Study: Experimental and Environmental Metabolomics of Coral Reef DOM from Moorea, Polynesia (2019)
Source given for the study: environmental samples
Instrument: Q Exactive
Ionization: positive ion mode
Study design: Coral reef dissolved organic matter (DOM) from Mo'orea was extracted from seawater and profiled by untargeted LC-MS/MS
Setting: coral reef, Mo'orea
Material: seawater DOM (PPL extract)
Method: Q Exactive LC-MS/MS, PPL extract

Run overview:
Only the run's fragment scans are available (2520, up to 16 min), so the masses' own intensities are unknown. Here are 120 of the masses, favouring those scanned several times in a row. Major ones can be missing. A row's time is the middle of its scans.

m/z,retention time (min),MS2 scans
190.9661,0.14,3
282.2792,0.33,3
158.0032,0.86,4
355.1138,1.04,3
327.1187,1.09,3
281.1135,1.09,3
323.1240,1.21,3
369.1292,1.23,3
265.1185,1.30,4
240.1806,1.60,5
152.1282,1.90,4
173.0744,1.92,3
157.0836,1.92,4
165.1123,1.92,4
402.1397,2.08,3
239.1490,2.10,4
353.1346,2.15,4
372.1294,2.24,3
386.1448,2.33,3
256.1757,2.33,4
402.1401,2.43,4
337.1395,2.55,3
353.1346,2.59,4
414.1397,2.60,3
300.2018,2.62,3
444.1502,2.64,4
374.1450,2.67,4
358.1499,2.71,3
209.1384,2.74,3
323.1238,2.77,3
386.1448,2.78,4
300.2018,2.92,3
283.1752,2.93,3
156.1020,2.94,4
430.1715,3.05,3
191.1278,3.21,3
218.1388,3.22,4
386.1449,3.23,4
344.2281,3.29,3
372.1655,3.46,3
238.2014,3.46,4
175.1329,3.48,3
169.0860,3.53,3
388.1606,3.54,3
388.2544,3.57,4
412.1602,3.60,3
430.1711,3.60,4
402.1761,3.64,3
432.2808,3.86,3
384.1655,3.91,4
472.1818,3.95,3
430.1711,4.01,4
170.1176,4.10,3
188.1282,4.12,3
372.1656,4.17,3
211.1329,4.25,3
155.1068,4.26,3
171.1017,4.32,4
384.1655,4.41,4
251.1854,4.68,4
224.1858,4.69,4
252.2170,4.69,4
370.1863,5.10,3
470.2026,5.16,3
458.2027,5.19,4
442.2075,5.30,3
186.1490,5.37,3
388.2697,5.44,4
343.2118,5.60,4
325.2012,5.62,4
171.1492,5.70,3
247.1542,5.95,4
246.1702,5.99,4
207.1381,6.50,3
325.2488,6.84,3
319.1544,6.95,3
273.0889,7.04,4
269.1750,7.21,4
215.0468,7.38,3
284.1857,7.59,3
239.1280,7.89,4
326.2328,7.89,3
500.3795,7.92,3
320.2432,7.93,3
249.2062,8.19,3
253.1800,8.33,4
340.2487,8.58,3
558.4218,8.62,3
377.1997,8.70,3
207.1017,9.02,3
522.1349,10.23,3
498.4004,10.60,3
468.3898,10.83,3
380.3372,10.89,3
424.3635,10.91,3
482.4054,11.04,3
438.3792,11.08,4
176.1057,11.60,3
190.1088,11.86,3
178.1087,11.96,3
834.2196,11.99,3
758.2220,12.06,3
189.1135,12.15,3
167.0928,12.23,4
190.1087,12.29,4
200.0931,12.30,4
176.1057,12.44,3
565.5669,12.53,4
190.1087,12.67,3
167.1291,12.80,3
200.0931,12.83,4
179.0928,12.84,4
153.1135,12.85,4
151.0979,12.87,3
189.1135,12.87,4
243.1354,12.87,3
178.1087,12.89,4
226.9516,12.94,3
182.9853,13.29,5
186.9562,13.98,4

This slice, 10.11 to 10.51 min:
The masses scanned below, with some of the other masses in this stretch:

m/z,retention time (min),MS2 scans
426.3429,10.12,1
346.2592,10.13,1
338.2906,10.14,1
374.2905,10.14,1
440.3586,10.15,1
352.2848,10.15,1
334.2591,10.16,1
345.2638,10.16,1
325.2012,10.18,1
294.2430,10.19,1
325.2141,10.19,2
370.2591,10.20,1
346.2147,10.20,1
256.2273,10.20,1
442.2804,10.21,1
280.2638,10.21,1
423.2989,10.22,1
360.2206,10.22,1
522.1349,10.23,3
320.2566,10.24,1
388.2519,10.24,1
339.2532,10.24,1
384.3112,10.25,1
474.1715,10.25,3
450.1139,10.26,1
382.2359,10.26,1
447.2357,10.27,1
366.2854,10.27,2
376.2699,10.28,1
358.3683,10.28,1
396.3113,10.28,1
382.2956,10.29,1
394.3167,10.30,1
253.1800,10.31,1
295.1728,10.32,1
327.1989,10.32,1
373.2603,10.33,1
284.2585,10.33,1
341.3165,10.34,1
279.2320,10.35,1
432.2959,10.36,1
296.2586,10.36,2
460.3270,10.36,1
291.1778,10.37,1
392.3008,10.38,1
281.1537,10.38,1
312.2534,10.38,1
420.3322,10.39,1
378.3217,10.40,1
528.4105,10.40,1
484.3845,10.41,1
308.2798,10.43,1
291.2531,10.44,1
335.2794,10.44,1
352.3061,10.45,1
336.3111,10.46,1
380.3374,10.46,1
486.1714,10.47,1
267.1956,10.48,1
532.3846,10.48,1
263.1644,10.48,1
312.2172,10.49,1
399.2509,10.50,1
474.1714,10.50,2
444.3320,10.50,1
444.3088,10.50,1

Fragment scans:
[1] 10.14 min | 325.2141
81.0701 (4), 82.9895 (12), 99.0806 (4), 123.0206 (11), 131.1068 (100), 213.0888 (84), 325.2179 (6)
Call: Tentative composition C15H34O5P+. Estimated probability 0.78.
Peak assignments:
- 82.9895 H4O3P+
- 123.0206 C3H8O3P+
- 131.1068 C7H15O2+
- 213.0888 C7H18O5P+
- 325.2179 precursor

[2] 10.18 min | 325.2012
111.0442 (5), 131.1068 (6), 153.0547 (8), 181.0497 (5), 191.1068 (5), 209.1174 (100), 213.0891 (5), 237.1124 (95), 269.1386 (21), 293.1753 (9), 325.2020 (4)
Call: Likely formula C18H28O5 ([M+H]+, ion C18H29O5+). Estimated probability 0.84.
Peak assignments:
- 111.0442 C6H7O2+
- 131.1068 C7H15O2+
- 153.0547 C8H9O3+
- 181.0497 C9H9O4+
- 191.1068 C12H15O2+
- 209.1174 C12H17O3+
- 237.1124 C13H17O4+
- 269.1386 C14H21O5+
- 293.1753 C17H25O4+
- 325.2020 precursor

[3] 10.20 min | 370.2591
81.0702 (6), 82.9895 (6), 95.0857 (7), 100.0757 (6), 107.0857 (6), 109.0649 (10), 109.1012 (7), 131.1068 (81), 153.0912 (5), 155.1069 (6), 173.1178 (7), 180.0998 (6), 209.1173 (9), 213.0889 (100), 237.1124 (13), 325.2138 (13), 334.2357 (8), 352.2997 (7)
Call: Tentative composition C20H36NO5+.

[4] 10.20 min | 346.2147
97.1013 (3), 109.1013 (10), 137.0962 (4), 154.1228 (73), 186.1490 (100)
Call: Tentative composition C19H33KNO2+. Another ion of the same compound would help confirm this. Estimated probability 0.52.
Peak assignments:
- 109.1013 C8H13+
- 154.1228 C9H16NO+
- 186.1490 C10H20NO2+

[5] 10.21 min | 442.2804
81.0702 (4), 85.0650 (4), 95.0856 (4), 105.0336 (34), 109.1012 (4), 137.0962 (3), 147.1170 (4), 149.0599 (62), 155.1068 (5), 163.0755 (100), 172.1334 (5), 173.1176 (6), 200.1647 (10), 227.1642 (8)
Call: Tentative composition C23H40NO7+. Estimated probability 0.84.
Peak assignments:
- 81.0702 C6H9+
- 85.0650 C5H9O+
- 95.0856 C7H11+
- 105.0336 C7H5O+
- 109.1012 C8H13+
- 147.1170 C11H15+
- 149.0599 C9H9O2+
- 155.1068 C9H15O2+
- 163.0755 C10H11O2+
- 172.1334 C9H18NO2+
- 173.1176 C9H17O3+
- 200.1647 C11H22NO2+
- 227.1642 C13H23O3+

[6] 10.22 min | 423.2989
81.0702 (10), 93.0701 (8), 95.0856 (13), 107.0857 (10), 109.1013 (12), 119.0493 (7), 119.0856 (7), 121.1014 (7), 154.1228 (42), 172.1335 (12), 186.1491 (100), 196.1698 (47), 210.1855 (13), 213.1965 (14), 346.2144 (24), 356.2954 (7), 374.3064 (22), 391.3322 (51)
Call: Fragments with one fitting formula: 172.1335 C9H18NO2+, 154.1228 C9H16NO+, 119.0856 C9H11+, 109.1013 C8H13+, 107.0857 C8H11+, 95.0856 C7H11+, 93.0701 C7H9+, 81.0702 C6H9+.

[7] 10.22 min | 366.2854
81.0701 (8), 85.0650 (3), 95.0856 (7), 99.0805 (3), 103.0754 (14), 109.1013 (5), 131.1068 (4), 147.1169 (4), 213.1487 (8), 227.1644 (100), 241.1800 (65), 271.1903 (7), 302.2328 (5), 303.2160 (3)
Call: Tentative composition C18H40NO6+. A better scan would help confirm this. Some main peaks are unassigned, so the spectrum may be mixed.

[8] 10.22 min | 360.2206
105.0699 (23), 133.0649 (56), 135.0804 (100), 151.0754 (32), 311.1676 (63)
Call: Likely formula C18H30O4S ([M+NH4]+, ion C18H34NO4S+). Estimated probability 0.84.
Peak assignments:
- 105.0699 C8H9+
- 133.0649 C9H9O+
- 135.0804 C9H11O+
- 151.0754 C9H11O2+
- 311.1676 C17H27O3S+

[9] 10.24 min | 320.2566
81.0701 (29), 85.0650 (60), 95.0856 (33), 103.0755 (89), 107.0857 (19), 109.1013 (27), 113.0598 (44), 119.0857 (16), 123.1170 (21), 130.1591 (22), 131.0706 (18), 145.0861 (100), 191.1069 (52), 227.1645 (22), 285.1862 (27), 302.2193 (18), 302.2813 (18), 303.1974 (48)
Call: Fragments with one fitting formula: 131.0706 C6H11O3+, 130.1591 C8H20N+, 123.1170 C9H15+, 119.0857 C9H11+, 113.0598 C6H9O2+, 109.1013 C8H13+, 107.0857 C8H11+, 103.0755 C5H11O2+, 95.0856 C7H11+, 85.0650 C5H9O+, 81.0701 C6H9+.

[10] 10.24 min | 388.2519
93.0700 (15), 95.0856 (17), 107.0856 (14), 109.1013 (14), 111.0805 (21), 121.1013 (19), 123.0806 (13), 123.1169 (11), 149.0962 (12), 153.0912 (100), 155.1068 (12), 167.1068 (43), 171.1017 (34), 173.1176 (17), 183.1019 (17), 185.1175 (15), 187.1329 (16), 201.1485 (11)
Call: Level 4: C20H37NO4S | [M+H]+.
Peak assignments:
- 93.0700 C7H9+
- 95.0856 C7H11+
- 107.0856 C8H11+
- 109.1013 C8H13+
- 111.0805 C7H11O+
- 123.0806 C8H11O+
- 123.1169 C9H15+
- 149.0962 C10H13O+
- 153.0912 C9H13O2+
- 155.1068 C9H15O2+
- 167.1068 C10H15O2+
- 171.1017 C9H15O3+
- 173.1176 C9H17O3+
- 183.1019 C10H15O3+
- 185.1175 C10H17O3+
- 187.1329 C10H19O3+
- 201.1485 C11H21O3+

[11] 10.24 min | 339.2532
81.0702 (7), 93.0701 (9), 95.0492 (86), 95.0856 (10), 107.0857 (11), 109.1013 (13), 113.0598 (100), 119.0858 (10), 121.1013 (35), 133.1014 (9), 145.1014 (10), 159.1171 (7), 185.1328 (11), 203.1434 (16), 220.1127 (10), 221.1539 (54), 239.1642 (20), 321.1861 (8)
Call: Likely formula C20H34O4 ([M+H]+, ion C20H35O4+). Estimated probability 0.87.
Peak assignments:
- 81.0702 C6H9+
- 93.0701 C7H9+
- 95.0492 C6H7O+
- 95.0856 C7H11+
- 107.0857 C8H11+
- 109.1013 C8H13+
- 113.0598 C6H9O2+
- 119.0858 C9H11+
- 133.1014 C10H13+
- 145.1014 C11H13+
- 159.1171 C12H15+
- 185.1328 C14H17+
- 221.1539 C14H21O2+
- 239.1642 C14H23O3+

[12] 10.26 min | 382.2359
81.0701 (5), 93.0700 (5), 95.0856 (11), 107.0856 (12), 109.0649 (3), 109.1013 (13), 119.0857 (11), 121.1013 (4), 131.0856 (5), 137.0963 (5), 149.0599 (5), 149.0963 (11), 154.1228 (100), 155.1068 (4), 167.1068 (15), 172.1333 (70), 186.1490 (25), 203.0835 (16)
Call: Fragments with one fitting formula: 172.1333 C9H18NO2+, 167.1068 C10H15O2+, 154.1228 C9H16NO+, 149.0963 C10H13O+, 119.0857 C9H11+, 109.1013 C8H13+, 107.0856 C8H11+, 95.0856 C7H11+.

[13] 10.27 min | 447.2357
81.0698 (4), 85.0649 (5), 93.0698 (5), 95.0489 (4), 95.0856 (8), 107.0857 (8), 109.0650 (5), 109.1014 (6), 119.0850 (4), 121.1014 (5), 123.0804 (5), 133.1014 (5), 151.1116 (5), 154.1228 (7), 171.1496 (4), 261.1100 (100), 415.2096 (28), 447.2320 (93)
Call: Losses from the precursor: CH4O to 415.2096. Fragments with one fitting formula: 154.1228 C9H16NO+, 151.1116 C10H15O+, 109.1014 C8H13+, 109.0650 C7H9O+, 107.0857 C8H11+, 95.0856 C7H11+.

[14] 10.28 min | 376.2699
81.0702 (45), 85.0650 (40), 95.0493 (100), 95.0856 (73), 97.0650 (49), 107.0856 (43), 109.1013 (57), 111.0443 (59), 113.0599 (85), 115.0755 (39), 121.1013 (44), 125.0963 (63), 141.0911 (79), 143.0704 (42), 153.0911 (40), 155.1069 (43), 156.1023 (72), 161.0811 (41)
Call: Tentative composition C19H38NO6+. Estimated probability 0.83.
Peak assignments:
- 81.0702 C6H9+
- 85.0650 C5H9O+
- 95.0493 C6H7O+
- 95.0856 C7H11+
- 97.0650 C6H9O+
- 107.0856 C8H11+
- 109.1013 C8H13+
- 111.0443 C6H7O2+
- 113.0599 C6H9O2+
- 115.0755 C6H11O2+
- 125.0963 C8H13O+
- 141.0911 C8H13O2+
- 143.0704 C7H11O3+
- 153.0911 C9H13O2+
- 155.1069 C9H15O2+
- 156.1023 C8H14NO2+
- 161.0811 C7H13O4+

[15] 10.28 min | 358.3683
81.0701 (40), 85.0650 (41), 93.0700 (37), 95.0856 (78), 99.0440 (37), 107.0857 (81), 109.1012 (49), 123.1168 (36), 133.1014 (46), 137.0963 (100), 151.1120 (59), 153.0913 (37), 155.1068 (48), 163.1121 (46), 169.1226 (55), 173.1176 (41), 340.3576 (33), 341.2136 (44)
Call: Composition C22H48NO2+; not identified further.

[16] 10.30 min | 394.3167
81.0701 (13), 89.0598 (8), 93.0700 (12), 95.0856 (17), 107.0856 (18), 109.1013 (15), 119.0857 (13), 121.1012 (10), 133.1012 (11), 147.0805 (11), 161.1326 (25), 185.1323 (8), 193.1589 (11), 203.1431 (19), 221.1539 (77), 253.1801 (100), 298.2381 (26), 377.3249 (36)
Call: Tentative composition C20H44NO6+. Another ion of the same compound would help confirm this.

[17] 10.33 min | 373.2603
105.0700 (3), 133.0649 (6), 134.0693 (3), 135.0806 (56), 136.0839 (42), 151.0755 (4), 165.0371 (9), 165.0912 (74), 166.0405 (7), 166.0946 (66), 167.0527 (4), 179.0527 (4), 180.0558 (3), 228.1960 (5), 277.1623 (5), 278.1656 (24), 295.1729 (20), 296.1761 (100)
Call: Fragments with one fitting formula: 165.0912 C10H13O2+, 135.0806 C9H11O+.

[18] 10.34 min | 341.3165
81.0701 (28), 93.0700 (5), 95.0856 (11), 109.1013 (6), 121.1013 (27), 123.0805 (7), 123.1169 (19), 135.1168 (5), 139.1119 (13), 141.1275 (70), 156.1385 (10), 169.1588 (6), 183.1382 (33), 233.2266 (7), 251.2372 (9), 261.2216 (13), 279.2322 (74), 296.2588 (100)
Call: Losses from the precursor: C2H7N to 296.2588. Fragments with one fitting formula: 169.1588 C11H21O+, 156.1385 C9H18NO+, 141.1275 C9H17O+, 139.1119 C9H15O+, 135.1168 C10H15+, 123.1169 C9H15+, 123.0805 C8H11O+, 109.1013 C8H13+, 95.0856 C7H11+, 93.0700 C7H9+, 81.0701 C6H9+. Candidate ion formulas, none certain: C20H41N2O2+, score 0.38.

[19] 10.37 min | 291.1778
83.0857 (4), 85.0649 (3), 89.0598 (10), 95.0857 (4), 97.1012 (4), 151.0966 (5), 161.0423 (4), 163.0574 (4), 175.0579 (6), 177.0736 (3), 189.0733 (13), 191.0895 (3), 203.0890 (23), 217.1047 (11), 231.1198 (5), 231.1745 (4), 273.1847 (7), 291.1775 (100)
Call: Tentative composition C18H27OS+. A better scan would help confirm this. Estimated probability 0.88.
Peak assignments:
- 83.0857 C6H11+
- 85.0649 C5H9O+
- 95.0857 C7H11+
- 97.1012 C7H13+
- 161.0423 C10H9S+
- 163.0574 C10H11S+
- 175.0579 C11H11S+
- 177.0736 C11H13S+
- 189.0733 C12H13S+
- 191.0895 C12H15S+
- 203.0890 C13H15S+
- 217.1047 C14H17S+
- 231.1198 C15H19S+
- 231.1745 C16H23O+
- 291.1775 precursor

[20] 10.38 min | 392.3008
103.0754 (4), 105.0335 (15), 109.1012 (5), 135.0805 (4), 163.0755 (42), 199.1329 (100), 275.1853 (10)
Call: Tentative composition C20H42NO6+. Estimated probability 0.85.
Peak assignments:
- 103.0754 C5H11O2+
- 105.0335 C7H5O+
- 109.1012 C8H13+
- 135.0805 C9H11O+
- 163.0755 C10H11O2+
- 199.1329 C11H19O3+
- 275.1853 C14H27O5+

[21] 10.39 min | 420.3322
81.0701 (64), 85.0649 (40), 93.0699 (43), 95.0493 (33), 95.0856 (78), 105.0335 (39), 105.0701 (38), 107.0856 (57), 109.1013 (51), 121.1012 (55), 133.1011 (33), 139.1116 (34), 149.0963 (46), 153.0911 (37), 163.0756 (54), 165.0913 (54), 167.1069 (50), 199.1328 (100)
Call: Composition C22H46NO6+; not identified further. A better scan would help confirm this. Estimated probability 0.95.
Peak assignments:
- 81.0701 C6H9+
- 85.0649 C5H9O+
- 93.0699 C7H9+
- 95.0493 C6H7O+
- 95.0856 C7H11+
- 105.0335 C7H5O+
- 105.0701 C8H9+
- 107.0856 C8H11+
- 109.1013 C8H13+
- 133.1011 C10H13+
- 139.1116 C9H15O+
- 149.0963 C10H13O+
- 153.0911 C9H13O2+
- 163.0756 C10H11O2+
- 165.0913 C10H13O2+
- 167.1069 C10H15O2+
- 199.1328 C11H19O3+

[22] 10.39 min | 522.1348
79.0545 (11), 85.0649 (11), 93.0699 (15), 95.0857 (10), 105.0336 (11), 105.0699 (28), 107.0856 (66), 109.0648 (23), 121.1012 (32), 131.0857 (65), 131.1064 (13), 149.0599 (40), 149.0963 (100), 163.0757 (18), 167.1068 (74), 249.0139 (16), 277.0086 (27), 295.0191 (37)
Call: Fragments with one fitting formula: 167.1068 C10H15O2+, 149.0963 C10H13O+, 131.1064 C7H15O2+, 131.0857 C10H11+, 109.0648 C7H9O+, 107.0856 C8H11+, 105.0699 C8H9+, 95.0857 C7H11+, 93.0699 C7H9+, 85.0649 C5H9O+, 79.0545 C6H7+.

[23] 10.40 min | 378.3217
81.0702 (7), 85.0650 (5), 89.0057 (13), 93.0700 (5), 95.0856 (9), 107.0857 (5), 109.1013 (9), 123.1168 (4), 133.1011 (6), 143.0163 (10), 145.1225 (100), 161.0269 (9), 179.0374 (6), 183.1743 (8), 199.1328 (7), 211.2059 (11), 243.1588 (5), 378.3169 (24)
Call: Likely formula C20H40O5 ([M+NH4]+, ion C20H44NO5+). A better scan would help confirm this. Estimated probability 0.83.
Peak assignments:
- 81.0702 C6H9+
- 85.0650 C5H9O+
- 93.0700 C7H9+
- 95.0856 C7H11+
- 107.0857 C8H11+
- 109.1013 C8H13+
- 133.1011 C10H13+
- 145.1225 C8H17O2+
- 183.1743 C12H23O+
- 199.1328 C11H19O3+
Chance of each structure:
- 1,6,11,16,21-pentaoxacyclopentacosane, C1CCOCCCCOCCCCOCCCCOCCCCOC1 as [M+NH4]+, p=48%
- 4-[4-[4-[4-(4-aminobutoxy)butoxy]butoxy]butoxy]butan-1-ol, NCCCCOCCCCOCCCCOCCCCOCCCCO as [M+H]+, p=4%
- none of these, p=48%

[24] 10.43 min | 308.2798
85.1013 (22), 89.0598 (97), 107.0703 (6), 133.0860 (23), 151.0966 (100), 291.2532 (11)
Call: Tentatively 2-[2-(2-decoxyethoxy)ethoxy]ethanol, CCCCCCCCCCOCCOCCOCCO or a related isomer (C16H34O4, [M+NH4]+). Estimated probability 0.56. Class: Organooxygen compounds.
Peak assignments:
- 85.1013 C6H13+
- 107.0703 C4H11O3+
- 151.0966 C6H15O4+
- 291.2532 C16H35O4+

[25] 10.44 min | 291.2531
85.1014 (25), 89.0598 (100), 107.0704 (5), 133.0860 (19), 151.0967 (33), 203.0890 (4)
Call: Appears at about the same time as scan 24, and the two masses fit one molecule, C16H34O4, as [M+NH4]+ there and [M+H]+ here. Tentatively 2-[2-(2-decoxyethoxy)ethoxy]ethanol, CCCCCCCCCCOCCOCCOCCO or a related isomer (C16H34O4, [M+H]+). Estimated probability 0.55. Class: Organooxygen compounds.
Peak assignments:
- 85.1014 C6H13+
- 107.0704 C4H11O3+
- 151.0967 C6H15O4+

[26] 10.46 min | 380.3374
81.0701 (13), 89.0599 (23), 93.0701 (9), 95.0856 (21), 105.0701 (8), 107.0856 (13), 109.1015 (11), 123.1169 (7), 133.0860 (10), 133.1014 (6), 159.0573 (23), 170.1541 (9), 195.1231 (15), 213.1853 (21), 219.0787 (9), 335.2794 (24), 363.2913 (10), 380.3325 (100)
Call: Losses from the precursor: C2H7N to 335.2794. Fragments with one fitting formula: 170.1541 C10H20NO+, 133.1014 C10H13+, 133.0860 C6H13O3+, 123.1169 C9H15+, 109.1015 C8H13+, 107.0856 C8H11+, 105.0701 C8H9+, 95.0856 C7H11+, 93.0701 C7H9+, 89.0599 C4H9O2+, 81.0701 C6H9+.

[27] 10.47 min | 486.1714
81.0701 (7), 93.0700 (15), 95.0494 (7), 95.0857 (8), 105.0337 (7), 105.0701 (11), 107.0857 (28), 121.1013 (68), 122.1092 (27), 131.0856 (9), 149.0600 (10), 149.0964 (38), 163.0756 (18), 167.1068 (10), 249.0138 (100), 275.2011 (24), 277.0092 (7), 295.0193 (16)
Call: Fragments with one fitting formula: 167.1068 C10H15O2+, 149.0964 C10H13O+, 131.0856 C10H11+, 107.0857 C8H11+, 105.0701 C8H9+, 95.0857 C7H11+, 95.0494 C6H7O+, 93.0700 C7H9+, 81.0701 C6H9+. Candidate ion formulas, none certain: C29H25FNO5+, score 0.15; C20H28N3O11+, score 0.09.

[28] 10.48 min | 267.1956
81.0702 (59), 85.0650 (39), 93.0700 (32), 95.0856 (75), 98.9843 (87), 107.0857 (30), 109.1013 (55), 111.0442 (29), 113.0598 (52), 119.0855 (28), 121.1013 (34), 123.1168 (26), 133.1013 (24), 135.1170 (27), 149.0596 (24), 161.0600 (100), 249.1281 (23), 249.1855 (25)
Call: Composition C16H27O3+; not identified further. Estimated probability 0.98.
Peak assignments:
- 81.0702 C6H9+
- 85.0650 C5H9O+
- 93.0700 C7H9+
- 95.0856 C7H11+
- 107.0857 C8H11+
- 109.1013 C8H13+
- 111.0442 C6H7O2+
- 113.0598 C6H9O2+
- 119.0855 C9H11+
- 123.1168 C9H15+
- 133.1013 C10H13+
- 135.1170 C10H15+
- 249.1855 C16H25O2+

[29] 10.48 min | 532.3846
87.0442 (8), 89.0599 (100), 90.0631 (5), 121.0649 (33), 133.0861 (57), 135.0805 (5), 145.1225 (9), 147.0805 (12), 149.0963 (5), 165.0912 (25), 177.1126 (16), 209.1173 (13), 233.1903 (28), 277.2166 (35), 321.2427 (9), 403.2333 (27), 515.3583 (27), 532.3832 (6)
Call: Likely CC(C)(C)CC(C)(C)c1ccc(OCCOCCOCCOCCOCCOCCOCCO)cc1 (C28H50O8, [M+NH4]+). Estimated probability 0.72. Class: Benzene and substituted derivatives.
Peak assignments:
- 87.0442 C4H7O2+
- 121.0649 C8H9O+
- 135.0805 C9H11O+
- 145.1225 C8H17O2+
- 147.0805 C10H11O+
- 149.0963 C10H13O+
- 165.0912 C10H13O2+
- 209.1173 C12H17O3+
- 233.1903 C16H25O+ (*CCOc1ccc(C(C)(C)CC(C)(C)C)cc1)
- 277.2166 C18H29O2+ (*CCOCCOc1ccc(C(C)(C)CC(C)(C)C)cc1)
- 403.2333 C20H35O8+ (*c1ccc(OCCOCCOCCOCCOCCOCCOCCO)cc1)
- 515.3583 C28H51O8+
- 532.3832 precursor
Chance of each structure for C28H50O8 [M+NH4]+:
- CC(C)(C)CC(C)(C)c1ccc(OCCOCCOCCOCCOCCOCCOCCO)cc1, p=72%
- none of these, p=28%

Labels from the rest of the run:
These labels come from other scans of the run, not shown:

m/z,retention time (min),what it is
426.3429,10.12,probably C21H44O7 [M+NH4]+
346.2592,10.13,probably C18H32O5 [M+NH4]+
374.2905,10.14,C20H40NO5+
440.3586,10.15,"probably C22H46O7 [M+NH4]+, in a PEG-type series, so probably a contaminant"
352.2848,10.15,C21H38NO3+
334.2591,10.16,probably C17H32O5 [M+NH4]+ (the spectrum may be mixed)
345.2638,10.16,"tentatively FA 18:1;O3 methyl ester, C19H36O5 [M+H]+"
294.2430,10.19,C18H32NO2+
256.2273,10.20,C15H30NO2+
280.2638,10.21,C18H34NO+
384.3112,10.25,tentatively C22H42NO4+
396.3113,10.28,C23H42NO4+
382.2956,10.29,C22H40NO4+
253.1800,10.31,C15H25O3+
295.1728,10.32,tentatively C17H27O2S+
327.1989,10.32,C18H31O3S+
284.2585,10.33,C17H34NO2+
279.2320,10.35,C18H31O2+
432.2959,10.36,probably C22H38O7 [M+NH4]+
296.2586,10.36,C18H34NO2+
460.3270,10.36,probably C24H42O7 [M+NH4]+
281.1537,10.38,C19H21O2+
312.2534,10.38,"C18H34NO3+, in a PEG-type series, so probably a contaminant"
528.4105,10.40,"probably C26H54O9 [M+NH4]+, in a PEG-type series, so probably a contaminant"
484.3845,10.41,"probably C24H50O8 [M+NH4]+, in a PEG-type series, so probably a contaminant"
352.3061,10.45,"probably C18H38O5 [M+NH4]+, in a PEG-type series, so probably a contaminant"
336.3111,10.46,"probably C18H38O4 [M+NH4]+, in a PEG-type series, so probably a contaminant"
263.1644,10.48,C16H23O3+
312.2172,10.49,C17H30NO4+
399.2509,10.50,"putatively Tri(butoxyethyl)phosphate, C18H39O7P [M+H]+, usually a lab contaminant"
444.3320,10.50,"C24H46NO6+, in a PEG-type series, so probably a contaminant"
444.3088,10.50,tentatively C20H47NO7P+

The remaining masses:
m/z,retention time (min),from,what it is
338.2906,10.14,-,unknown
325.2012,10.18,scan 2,probably C18H28O5 [M+H]+
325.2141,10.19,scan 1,tentatively C15H34O5P+
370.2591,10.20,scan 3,tentatively C20H36NO5+
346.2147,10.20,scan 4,tentatively C19H33KNO2+
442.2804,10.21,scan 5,tentatively C23H40NO7+
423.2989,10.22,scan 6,unknown
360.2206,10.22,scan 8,probably C18H30O4S [M+NH4]+
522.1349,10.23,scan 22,unknown
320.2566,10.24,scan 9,unknown
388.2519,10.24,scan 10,probably C20H37NO4S [M+H]+
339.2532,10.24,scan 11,probably C20H34O4 [M+H]+
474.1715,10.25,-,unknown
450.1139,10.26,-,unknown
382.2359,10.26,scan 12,unknown
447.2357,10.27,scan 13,unknown
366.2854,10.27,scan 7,tentatively C18H40NO6+ (the spectrum may be mixed)
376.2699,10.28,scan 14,tentatively C19H38NO6+
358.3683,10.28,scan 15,probably C22H48NO2+
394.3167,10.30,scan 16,tentatively C20H44NO6+
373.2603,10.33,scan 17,unknown
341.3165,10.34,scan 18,unknown
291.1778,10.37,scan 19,tentatively C18H27OS+
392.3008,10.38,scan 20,tentatively C20H42NO6+
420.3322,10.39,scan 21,probably C22H46NO6+
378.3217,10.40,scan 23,probably C20H40O5 [M+NH4]+
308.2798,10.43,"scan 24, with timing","probably [M+NH4]+ of the molecule that gives 291.2531 (tentatively 2-[2-(2-decoxyethoxy)ethoxy]ethanol or an isomer), usually a lab contaminant"
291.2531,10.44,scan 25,"tentatively 2-[2-(2-decoxyethoxy)ethoxy]ethanol or an isomer, C16H34O4 [M+H]+, usually a lab contaminant"
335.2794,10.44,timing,"probably [M+H]+ of the molecule that gives 352.3061 (C18H38O5), in a PEG-type series, so probably a contaminant"
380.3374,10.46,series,"likely an ethoxylated polymer, in a series with steps of C2H4O"
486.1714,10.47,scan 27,unknown
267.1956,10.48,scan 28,C16H27O3+
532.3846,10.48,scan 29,"likely CC(C)(C)CC(C)(C)c1ccc(OCCOCCOCCOCCOCCOCCOCCO)cc1, C28H50O8 [M+NH4]+, usually a lab contaminant"
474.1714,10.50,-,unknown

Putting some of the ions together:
- At 10.44 min, 2 masses probably come from one molecule, tentatively 2-[2-(2-decoxyethoxy)ethoxy]ethanol or an isomer (C16H34O4), usually a lab contaminant: 291.2531 [M+H]+ and 308.2798 [M+NH4]+.
- At 10.45 min, 2 masses probably come from one molecule, C18H38O5, in a PEG-type series, so probably a contaminant: 352.3061 [M+NH4]+ and 335.2794 [M+H]+.